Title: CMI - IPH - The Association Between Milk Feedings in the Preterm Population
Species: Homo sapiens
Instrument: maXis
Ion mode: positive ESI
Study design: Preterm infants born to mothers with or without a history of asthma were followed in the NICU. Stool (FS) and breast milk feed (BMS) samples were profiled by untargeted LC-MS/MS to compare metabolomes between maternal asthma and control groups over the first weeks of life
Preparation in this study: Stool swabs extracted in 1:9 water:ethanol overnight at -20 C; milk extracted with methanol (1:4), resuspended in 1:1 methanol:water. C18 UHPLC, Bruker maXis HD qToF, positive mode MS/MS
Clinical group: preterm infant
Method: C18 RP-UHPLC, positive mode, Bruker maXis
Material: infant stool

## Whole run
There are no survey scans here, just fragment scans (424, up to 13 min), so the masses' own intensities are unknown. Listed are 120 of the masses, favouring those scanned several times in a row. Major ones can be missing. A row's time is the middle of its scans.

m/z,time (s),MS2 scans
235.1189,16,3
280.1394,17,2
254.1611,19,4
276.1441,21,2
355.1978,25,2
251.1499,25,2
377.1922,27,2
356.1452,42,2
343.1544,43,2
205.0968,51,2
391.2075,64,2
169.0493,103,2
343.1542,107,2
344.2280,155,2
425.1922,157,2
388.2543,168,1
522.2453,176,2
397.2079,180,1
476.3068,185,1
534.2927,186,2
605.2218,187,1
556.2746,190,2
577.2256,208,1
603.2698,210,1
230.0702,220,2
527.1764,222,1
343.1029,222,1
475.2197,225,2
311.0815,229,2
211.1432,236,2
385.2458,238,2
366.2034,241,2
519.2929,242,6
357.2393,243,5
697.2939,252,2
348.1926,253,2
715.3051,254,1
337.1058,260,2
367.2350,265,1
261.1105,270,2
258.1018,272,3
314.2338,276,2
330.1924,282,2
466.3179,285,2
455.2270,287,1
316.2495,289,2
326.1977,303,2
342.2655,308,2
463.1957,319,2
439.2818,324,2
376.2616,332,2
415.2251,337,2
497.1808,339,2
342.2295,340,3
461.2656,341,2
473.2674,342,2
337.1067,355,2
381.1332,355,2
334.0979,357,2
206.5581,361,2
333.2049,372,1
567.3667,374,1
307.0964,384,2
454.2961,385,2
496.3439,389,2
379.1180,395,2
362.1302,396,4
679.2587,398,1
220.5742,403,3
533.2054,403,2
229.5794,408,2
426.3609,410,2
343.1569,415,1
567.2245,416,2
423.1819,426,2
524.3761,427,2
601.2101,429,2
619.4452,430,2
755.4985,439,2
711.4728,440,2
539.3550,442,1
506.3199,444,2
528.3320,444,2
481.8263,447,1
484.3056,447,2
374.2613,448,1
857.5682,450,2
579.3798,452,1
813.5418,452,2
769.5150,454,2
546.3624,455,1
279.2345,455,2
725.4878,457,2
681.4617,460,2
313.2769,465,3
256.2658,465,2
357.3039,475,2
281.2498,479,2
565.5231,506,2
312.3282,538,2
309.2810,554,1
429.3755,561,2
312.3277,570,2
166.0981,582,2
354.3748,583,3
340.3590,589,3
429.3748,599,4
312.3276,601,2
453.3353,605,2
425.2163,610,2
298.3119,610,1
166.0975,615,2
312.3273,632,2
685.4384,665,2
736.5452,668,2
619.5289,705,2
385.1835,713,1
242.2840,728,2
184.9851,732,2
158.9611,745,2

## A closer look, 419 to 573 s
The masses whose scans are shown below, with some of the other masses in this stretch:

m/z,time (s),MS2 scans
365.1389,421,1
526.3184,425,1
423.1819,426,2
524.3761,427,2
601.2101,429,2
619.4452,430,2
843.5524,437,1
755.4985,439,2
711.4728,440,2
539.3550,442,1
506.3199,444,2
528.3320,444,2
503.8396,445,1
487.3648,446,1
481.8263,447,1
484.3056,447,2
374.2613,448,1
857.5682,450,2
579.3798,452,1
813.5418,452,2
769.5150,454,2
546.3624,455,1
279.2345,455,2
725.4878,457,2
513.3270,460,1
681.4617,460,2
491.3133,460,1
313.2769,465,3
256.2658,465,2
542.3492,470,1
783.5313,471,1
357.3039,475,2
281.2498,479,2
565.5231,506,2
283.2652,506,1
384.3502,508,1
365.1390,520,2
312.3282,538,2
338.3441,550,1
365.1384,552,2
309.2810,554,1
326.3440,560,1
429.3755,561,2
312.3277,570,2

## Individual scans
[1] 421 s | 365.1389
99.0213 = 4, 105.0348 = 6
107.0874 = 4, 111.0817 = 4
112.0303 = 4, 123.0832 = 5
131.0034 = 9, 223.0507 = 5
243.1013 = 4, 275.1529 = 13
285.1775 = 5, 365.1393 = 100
Ion formula probably C20H22NaO5+. Another ion of the same compound would help confirm this.

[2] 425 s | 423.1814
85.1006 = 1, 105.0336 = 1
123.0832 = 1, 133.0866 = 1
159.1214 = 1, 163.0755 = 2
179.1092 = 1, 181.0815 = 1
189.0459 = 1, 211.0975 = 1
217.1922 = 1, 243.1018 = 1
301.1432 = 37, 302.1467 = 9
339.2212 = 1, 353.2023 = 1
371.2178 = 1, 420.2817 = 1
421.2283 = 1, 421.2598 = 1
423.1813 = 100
Likely formula C23H28O6 ([M+Na]+, ion C23H28NaO6+). A better scan would help confirm this.
Peak formulas, by exact mass:
- 163.0755 = C10H11O2+
- 423.1813 = C23H28NaO6+ (precursor)
Structure candidates for C23H28O6 [M+Na]+, most likely first:
- 0.22 2-[2-(2-benzoyloxypropoxy)propoxy]propyl benzoate, CC(COC(=O)c1ccccc1)OCC(C)OCC(C)OC(=O)c1ccccc1
- 0.05 [1-benzoyloxy-2-hydroxy-3-(1-hydroxyethyl)heptyl] benzoate, CCCCC(C(C)O)C(O)C(OC(=O)c1ccccc1)OC(=O)c1ccccc1
- 0.05 (1-benzoyloxy-3,5-dihydroxy-4,4-dimethylheptyl) benzoate, CCC(O)C(C)(C)C(O)CC(OC(=O)c1ccccc1)OC(=O)c1ccccc1
- 0.04 3-[3-(3-benzoyloxypropoxy)propoxy]propyl benzoate, O=C(OCCCOCCCOCCCOC(=O)c1ccccc1)c1ccccc1
- 0.04 (1-benzoyloxy-4-ethyl-3,5-dihydroxyheptyl) benzoate, CCC(O)C(CC)C(O)CC(OC(=O)c1ccccc1)OC(=O)c1ccccc1
- 0.60 not listed

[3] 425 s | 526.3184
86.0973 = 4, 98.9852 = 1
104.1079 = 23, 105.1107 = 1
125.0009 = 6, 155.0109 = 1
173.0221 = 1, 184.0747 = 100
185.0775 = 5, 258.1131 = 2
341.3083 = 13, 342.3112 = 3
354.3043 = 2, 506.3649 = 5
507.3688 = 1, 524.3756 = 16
Probably LPS 18:0, C24H48NO9P, as [M+H]+.
Peak formulas, by exact mass:
- 104.1079 = C5H14NO+
- 125.0009 = C2H6O4P+
- 341.3083 = C21H41O3+ (loss of C3H8NO6P)

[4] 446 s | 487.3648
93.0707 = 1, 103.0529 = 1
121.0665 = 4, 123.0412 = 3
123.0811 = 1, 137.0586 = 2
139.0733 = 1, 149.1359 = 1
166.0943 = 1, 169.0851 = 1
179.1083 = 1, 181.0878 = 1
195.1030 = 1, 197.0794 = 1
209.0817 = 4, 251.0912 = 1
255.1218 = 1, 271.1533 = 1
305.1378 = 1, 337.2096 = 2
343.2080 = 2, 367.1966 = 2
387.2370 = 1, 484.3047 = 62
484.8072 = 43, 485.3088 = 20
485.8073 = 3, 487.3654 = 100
Ion formula probably C25H52NaO7+. Another ion of the same compound would help confirm this. Much of the strong signal is not assigned to this ion.

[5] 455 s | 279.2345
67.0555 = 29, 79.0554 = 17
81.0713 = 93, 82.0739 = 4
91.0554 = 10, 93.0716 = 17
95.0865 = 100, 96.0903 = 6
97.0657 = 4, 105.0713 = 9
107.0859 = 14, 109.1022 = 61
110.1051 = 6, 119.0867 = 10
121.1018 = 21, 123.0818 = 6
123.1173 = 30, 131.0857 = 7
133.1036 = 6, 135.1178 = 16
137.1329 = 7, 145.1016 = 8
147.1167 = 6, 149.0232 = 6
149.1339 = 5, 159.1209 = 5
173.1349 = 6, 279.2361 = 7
Ion formula probably C18H31O2+.
Peak formulas, by exact mass:
- 67.0555 = C5H7+
- 79.0554 = C6H7+
- 81.0713 = C6H9+ (loss of C12H22O2)
- 91.0554 = C7H7+ (loss of C11H24O2)
- 93.0716 = C7H9+ (loss of C11H22O2)
- 95.0865 = C7H11+ (loss of C11H20O2)
- 97.0657 = C6H9O+ (loss of C12H22O)
- 105.0713 = C8H9+ (loss of C10H22O2)
- 107.0859 = C8H11+ (loss of C10H20O2)
- 109.1022 = C8H13+ (loss of C10H18O2)
- 119.0867 = C9H11+ (loss of C9H20O2)
- 121.1018 = C9H13+ (loss of C9H18O2)
- 123.0818 = C8H11O+ (loss of C10H20O)
- 123.1173 = C9H15+ (loss of C9H16O2)
- 131.0857 = C10H11+
- 135.1178 = C10H15+ (loss of C8H16O2)
- 137.1329 = C10H17+ (loss of C8H14O2)
- 145.1016 = C11H13+
- 147.1167 = C11H15+ (loss of C7H16O2)
- 149.1339 = C11H17+ (loss of C7H14O2)

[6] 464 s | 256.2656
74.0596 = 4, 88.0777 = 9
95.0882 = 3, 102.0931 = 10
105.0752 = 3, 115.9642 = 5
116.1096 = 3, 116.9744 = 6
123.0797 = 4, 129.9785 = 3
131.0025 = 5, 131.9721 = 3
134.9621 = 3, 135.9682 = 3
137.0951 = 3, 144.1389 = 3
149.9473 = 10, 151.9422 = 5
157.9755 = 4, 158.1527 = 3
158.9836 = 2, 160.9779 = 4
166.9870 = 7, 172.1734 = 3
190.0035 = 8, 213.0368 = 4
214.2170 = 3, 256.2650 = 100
Ion formula probably C16H34NO+. A better scan would help confirm this.

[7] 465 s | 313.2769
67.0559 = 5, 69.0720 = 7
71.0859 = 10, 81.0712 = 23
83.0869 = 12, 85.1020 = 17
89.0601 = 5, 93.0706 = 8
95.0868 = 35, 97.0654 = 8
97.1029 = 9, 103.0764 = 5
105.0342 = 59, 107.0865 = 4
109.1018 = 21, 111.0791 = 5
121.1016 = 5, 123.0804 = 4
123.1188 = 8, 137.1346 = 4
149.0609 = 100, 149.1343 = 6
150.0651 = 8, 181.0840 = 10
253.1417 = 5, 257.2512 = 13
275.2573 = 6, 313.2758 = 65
Ion formula probably C19H37O3+. A better scan would help confirm this.

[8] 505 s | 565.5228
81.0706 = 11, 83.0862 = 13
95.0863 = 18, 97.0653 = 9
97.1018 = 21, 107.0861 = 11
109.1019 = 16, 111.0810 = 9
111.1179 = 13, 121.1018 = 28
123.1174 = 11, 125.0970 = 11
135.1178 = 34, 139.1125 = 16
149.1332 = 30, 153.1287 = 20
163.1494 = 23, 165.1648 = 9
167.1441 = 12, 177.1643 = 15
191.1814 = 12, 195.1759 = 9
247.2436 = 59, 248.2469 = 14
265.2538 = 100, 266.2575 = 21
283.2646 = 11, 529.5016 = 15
The ion is C36H69O4+. A better scan would help confirm this.
Peak formulas, by exact mass:
- 81.0706 = C6H9+
- 83.0862 = C6H11+
- 95.0863 = C7H11+
- 97.0653 = C6H9O+
- 97.1018 = C7H13+
- 107.0861 = C8H11+
- 109.1019 = C8H13+
- 111.0810 = C7H11O+
- 111.1179 = C8H15+
- 121.1018 = C9H13+
- 123.1174 = C9H15+
- 125.0970 = C8H13O+
- 135.1178 = C10H15+
- 139.1125 = C9H15O+
- 149.1332 = C11H17+
- 153.1287 = C10H17O+
- 163.1494 = C12H19+
- 165.1648 = C12H21+
- 167.1441 = C11H19O+
- 177.1643 = C13H21+
- 191.1814 = C14H23+
- 195.1759 = C13H23O+
- 247.2436 = C18H31+
- 265.2538 = C18H33O+
- 283.2646 = C18H35O2+
- 529.5016 = C36H65O2+ (loss of 2 H2O)

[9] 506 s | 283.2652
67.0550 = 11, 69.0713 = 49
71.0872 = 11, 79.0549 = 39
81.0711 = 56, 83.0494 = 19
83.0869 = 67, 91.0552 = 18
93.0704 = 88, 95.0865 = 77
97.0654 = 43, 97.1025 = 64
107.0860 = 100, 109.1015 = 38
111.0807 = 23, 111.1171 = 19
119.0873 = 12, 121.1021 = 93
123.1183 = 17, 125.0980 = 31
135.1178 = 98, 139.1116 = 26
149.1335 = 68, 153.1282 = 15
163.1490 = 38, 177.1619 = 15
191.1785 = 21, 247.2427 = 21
Likely formula C18H34O2 ([M+H]+, ion C18H35O2+). Likely class: Fatty Acyls.
Peak formulas, by exact mass:
- 67.0550 = C5H7+
- 69.0713 = C5H9+
- 71.0872 = C5H11+
- 79.0549 = C6H7+
- 81.0711 = C6H9+
- 83.0494 = C5H7O+
- 83.0869 = C6H11+
- 91.0552 = C7H7+
- 93.0704 = C7H9+
- 95.0865 = C7H11+ (loss of C11H24O2)
- 97.0654 = C6H9O+ (loss of C12H26O)
- 97.1025 = C7H13+ (loss of C11H22O2)
- 107.0860 = C8H11+
- 109.1015 = C8H13+ (loss of C10H22O2)
- 111.0807 = C7H11O+ (loss of C11H24O)
- 111.1171 = C8H15+ (loss of C10H20O2)
- 119.0873 = C9H11+
- 121.1021 = C9H13+
- 123.1183 = C9H15+ (loss of C9H20O2)
- 125.0980 = C8H13O+ (loss of C10H22O)
- 135.1178 = C10H15+
- 139.1116 = C9H15O+ (loss of C9H20O)
- 149.1335 = C11H17+
- 153.1282 = C10H17O+ (loss of C8H18O)
- 247.2427 = C18H31+ (loss of 2 H2O)

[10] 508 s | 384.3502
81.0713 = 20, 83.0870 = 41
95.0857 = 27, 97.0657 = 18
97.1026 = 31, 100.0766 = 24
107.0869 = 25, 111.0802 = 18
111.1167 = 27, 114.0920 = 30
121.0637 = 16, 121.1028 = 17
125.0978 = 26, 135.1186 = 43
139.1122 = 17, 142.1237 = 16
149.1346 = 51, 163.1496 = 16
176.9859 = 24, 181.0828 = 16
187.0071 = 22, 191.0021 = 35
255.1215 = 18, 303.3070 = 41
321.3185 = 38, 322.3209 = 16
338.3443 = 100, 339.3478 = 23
Ion formula probably C23H46NO3+.
Peak formulas, by exact mass:
- 81.0713 = C6H9+
- 83.0870 = C6H11+
- 95.0857 = C7H11+
- 97.0657 = C6H9O+
- 97.1026 = C7H13+
- 100.0766 = C5H10NO+
- 107.0869 = C8H11+
- 111.0802 = C7H11O+
- 111.1167 = C8H15+
- 114.0920 = C6H12NO+
- 121.0637 = C8H9O+
- 121.1028 = C9H13+
- 125.0978 = C8H13O+
- 135.1186 = C10H15+
- 139.1122 = C9H15O+
- 142.1237 = C8H16NO+
- 149.1346 = C11H17+
- 163.1496 = C12H19+
- 303.3070 = C22H39+
- 321.3185 = C22H41O+ (loss of CH5NO2)
- 338.3443 = C22H44NO+ (loss of CH2O2)

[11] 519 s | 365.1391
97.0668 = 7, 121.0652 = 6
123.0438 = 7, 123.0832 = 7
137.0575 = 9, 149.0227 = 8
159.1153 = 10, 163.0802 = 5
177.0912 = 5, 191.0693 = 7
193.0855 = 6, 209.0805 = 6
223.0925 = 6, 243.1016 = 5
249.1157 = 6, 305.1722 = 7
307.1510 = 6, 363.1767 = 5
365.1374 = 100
Ion formula probably C20H22NaO5+. A better scan would help confirm this.
Peak formulas, by exact mass:
- 97.0668 = C6H9O+
- 121.0652 = C8H9O+
- 123.0438 = C7H7O2+
- 137.0575 = C6H10NaO2+
- 177.0912 = C11H13O2+ (loss of C9H9NaO3)
- 223.0925 = C10H16NaO4+ (loss of C10H6O)
- 365.1374 = C20H22NaO5+ (precursor)

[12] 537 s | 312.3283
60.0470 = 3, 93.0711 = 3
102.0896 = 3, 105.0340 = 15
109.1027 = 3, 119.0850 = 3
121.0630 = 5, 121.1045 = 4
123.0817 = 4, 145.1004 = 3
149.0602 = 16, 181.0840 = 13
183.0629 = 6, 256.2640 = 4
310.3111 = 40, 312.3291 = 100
Ion formula probably C20H42NO+.

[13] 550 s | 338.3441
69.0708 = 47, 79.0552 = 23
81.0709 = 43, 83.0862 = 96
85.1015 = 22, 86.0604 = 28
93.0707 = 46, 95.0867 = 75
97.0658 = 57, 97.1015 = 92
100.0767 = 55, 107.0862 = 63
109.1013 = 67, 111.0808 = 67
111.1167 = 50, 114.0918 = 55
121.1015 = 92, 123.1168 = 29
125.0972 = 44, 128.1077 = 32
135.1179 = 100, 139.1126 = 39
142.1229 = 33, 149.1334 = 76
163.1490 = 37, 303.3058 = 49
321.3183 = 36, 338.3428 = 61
A weak lead: FA 22:1 amide, C22H43NO, [M+H]+.
Peak formulas, by exact mass:
- 69.0708 = C5H9+
- 79.0552 = C6H7+
- 81.0709 = C6H9+
- 83.0862 = C6H11+
- 85.1015 = C6H13+
- 86.0604 = C4H8NO+
- 93.0707 = C7H9+
- 95.0867 = C7H11+
- 97.0658 = C6H9O+
- 97.1015 = C7H13+
- 100.0767 = C5H10NO+
- 107.0862 = C8H11+
- 109.1013 = C8H13+
- 111.0808 = C7H11O+
- 111.1167 = C8H15+
- 114.0918 = C6H12NO+
- 121.1015 = C9H13+
- 123.1168 = C9H15+
- 125.0972 = C8H13O+
- 128.1077 = C7H14NO+
- 135.1179 = C10H15+
- 139.1126 = C9H15O+ (loss of C13H29N)
- 142.1229 = C8H16NO+ (loss of C14H28)
- 149.1334 = C11H17+
- 163.1490 = C12H19+
- 303.3058 = C22H39+ (loss of H2O + NH3)
- 321.3183 = C22H41O+ (loss of NH3)
- 338.3428 = C22H44NO+ (precursor)

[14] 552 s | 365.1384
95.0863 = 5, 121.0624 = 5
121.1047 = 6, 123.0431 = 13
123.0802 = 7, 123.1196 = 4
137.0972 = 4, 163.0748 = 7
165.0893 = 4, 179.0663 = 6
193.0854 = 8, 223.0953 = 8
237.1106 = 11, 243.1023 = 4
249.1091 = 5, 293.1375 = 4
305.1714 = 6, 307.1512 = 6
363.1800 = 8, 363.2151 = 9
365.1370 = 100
Ion formula probably C20H22NaO5+. A better scan would help confirm this.
Peak formulas, by exact mass:
- 95.0863 = C7H11+
- 121.0624 = C6H10NaO+
- 123.0802 = C8H11O+
- 137.0972 = C9H13O+
- 179.0663 = C8H12NaO3+ (loss of C12H10O2)
- 249.1091 = C12H18NaO4+ (loss of C8H4O)
- 365.1370 = C20H22NaO5+ (precursor)

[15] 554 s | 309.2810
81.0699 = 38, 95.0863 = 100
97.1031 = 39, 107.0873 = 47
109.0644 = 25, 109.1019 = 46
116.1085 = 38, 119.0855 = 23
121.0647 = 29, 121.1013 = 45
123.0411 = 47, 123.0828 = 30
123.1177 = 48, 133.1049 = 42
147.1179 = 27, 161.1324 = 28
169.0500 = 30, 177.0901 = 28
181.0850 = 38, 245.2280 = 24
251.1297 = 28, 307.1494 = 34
Likely formula C20H36O2 ([M+H]+, ion C20H37O2+).
Peak formulas, by exact mass:
- 81.0699 = C6H9+
- 95.0863 = C7H11+
- 97.1031 = C7H13+
- 107.0873 = C8H11+
- 109.0644 = C7H9O+
- 109.1019 = C8H13+
- 119.0855 = C9H11+
- 121.0647 = C8H9O+
- 121.1013 = C9H13+ (loss of C11H24O2)
- 123.1177 = C9H15+ (loss of C11H22O2)
- 147.1179 = C11H15+
- 161.1324 = C12H17+
- 245.2280 = C18H29+

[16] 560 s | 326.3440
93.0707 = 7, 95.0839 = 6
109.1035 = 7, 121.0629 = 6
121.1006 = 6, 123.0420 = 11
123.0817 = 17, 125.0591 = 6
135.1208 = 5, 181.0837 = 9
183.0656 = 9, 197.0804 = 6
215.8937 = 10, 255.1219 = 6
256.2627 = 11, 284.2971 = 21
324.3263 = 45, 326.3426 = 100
Ion formula probably C21H44NO+.

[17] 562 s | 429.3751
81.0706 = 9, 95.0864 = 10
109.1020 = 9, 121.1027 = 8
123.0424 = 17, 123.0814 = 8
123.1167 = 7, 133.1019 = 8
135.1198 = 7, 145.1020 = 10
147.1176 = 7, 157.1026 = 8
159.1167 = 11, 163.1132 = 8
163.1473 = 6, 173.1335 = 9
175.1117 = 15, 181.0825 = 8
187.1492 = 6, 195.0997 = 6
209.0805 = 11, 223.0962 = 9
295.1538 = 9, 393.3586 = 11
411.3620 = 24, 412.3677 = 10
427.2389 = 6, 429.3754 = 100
Ion formula probably C29H49O2+.
Peak formulas, by exact mass:
- 81.0706 = C6H9+
- 95.0864 = C7H11+
- 109.1020 = C8H13+
- 121.1027 = C9H13+
- 123.0424 = C7H7O2+
- 123.0814 = C8H11O+
- 123.1167 = C9H15+
- 133.1019 = C10H13+
- 145.1020 = C11H13+
- 147.1176 = C11H15+
- 157.1026 = C12H13+
- 159.1167 = C12H15+
- 163.1132 = C11H15O+
- 163.1473 = C12H19+
- 173.1335 = C13H17+
- 175.1117 = C12H15O+
- 187.1492 = C14H19+
- 411.3620 = C29H47O+ (loss of H2O)
- 429.3754 = C29H49O2+ (precursor)

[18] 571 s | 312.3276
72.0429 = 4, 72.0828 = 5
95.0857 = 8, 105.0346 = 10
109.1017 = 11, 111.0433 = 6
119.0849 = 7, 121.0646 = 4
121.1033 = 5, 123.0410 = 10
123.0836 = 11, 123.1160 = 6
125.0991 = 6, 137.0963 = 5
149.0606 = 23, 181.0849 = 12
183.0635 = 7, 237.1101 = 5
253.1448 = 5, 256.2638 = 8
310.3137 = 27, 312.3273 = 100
Likely formula C20H41NO ([M+H]+, ion C20H42NO+).

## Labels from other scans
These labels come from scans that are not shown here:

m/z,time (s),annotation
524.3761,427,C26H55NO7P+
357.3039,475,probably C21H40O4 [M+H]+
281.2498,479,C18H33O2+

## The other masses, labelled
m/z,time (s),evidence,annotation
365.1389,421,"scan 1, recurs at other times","tentatively C20H22NaO5+ (perhaps background, or a peak's tail)"
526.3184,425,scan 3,"likely LPS 18:0, C24H48NO9P [M+H]+"
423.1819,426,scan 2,probably C23H28O6 [M+Na]+
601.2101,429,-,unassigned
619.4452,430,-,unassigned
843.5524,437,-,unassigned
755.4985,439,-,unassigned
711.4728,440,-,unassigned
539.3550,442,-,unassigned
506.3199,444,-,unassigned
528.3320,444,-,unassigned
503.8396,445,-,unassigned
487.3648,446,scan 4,tentatively C25H52NaO7+ (the spectrum may be mixed)
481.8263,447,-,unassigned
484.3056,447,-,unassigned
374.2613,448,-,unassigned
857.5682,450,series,"probably a PEG-type polymer or detergent, one of a series 44.026 Da apart in neutral mass"
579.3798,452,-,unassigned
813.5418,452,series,"probably a PEG-type polymer or detergent, one of a series 44.026 Da apart in neutral mass"
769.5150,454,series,"probably a PEG-type polymer or detergent, one of a series 44.026 Da apart in neutral mass"
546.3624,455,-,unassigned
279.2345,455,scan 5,tentatively C18H31O2+
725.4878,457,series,"probably a PEG-type polymer or detergent, one of a series 44.026 Da apart in neutral mass"
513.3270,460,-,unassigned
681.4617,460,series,"probably a PEG-type polymer or detergent, one of a series 44.026 Da apart in neutral mass"
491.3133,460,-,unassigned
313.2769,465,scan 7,tentatively C19H37O3+
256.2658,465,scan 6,tentatively C16H34NO+
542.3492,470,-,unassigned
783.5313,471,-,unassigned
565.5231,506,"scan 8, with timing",probably [2M+H]+ of the molecule that gives 283.2652 (C18H34O2)
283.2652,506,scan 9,probably C18H34O2 [M+H]+
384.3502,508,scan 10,tentatively C23H46NO3+
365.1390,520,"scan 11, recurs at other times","tentatively C20H22NaO5+ (perhaps background, or a peak's tail)"
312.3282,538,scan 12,tentatively C20H42NO+
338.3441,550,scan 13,"tentatively FA 22:1 amide, C22H43NO [M+H]+, usually a lab contaminant"
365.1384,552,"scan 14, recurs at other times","tentatively C20H22NaO5+ (perhaps background, or a peak's tail)"
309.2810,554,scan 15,probably C20H36O2 [M+H]+
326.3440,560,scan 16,tentatively C21H44NO+
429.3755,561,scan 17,tentatively C29H49O2+
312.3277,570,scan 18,probably C20H41NO [M+H]+

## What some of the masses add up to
- At 506 s, 2 masses probably come from one molecule, C18H34O2: 283.2652 [M+H]+ and 565.5231 [2M+H]+.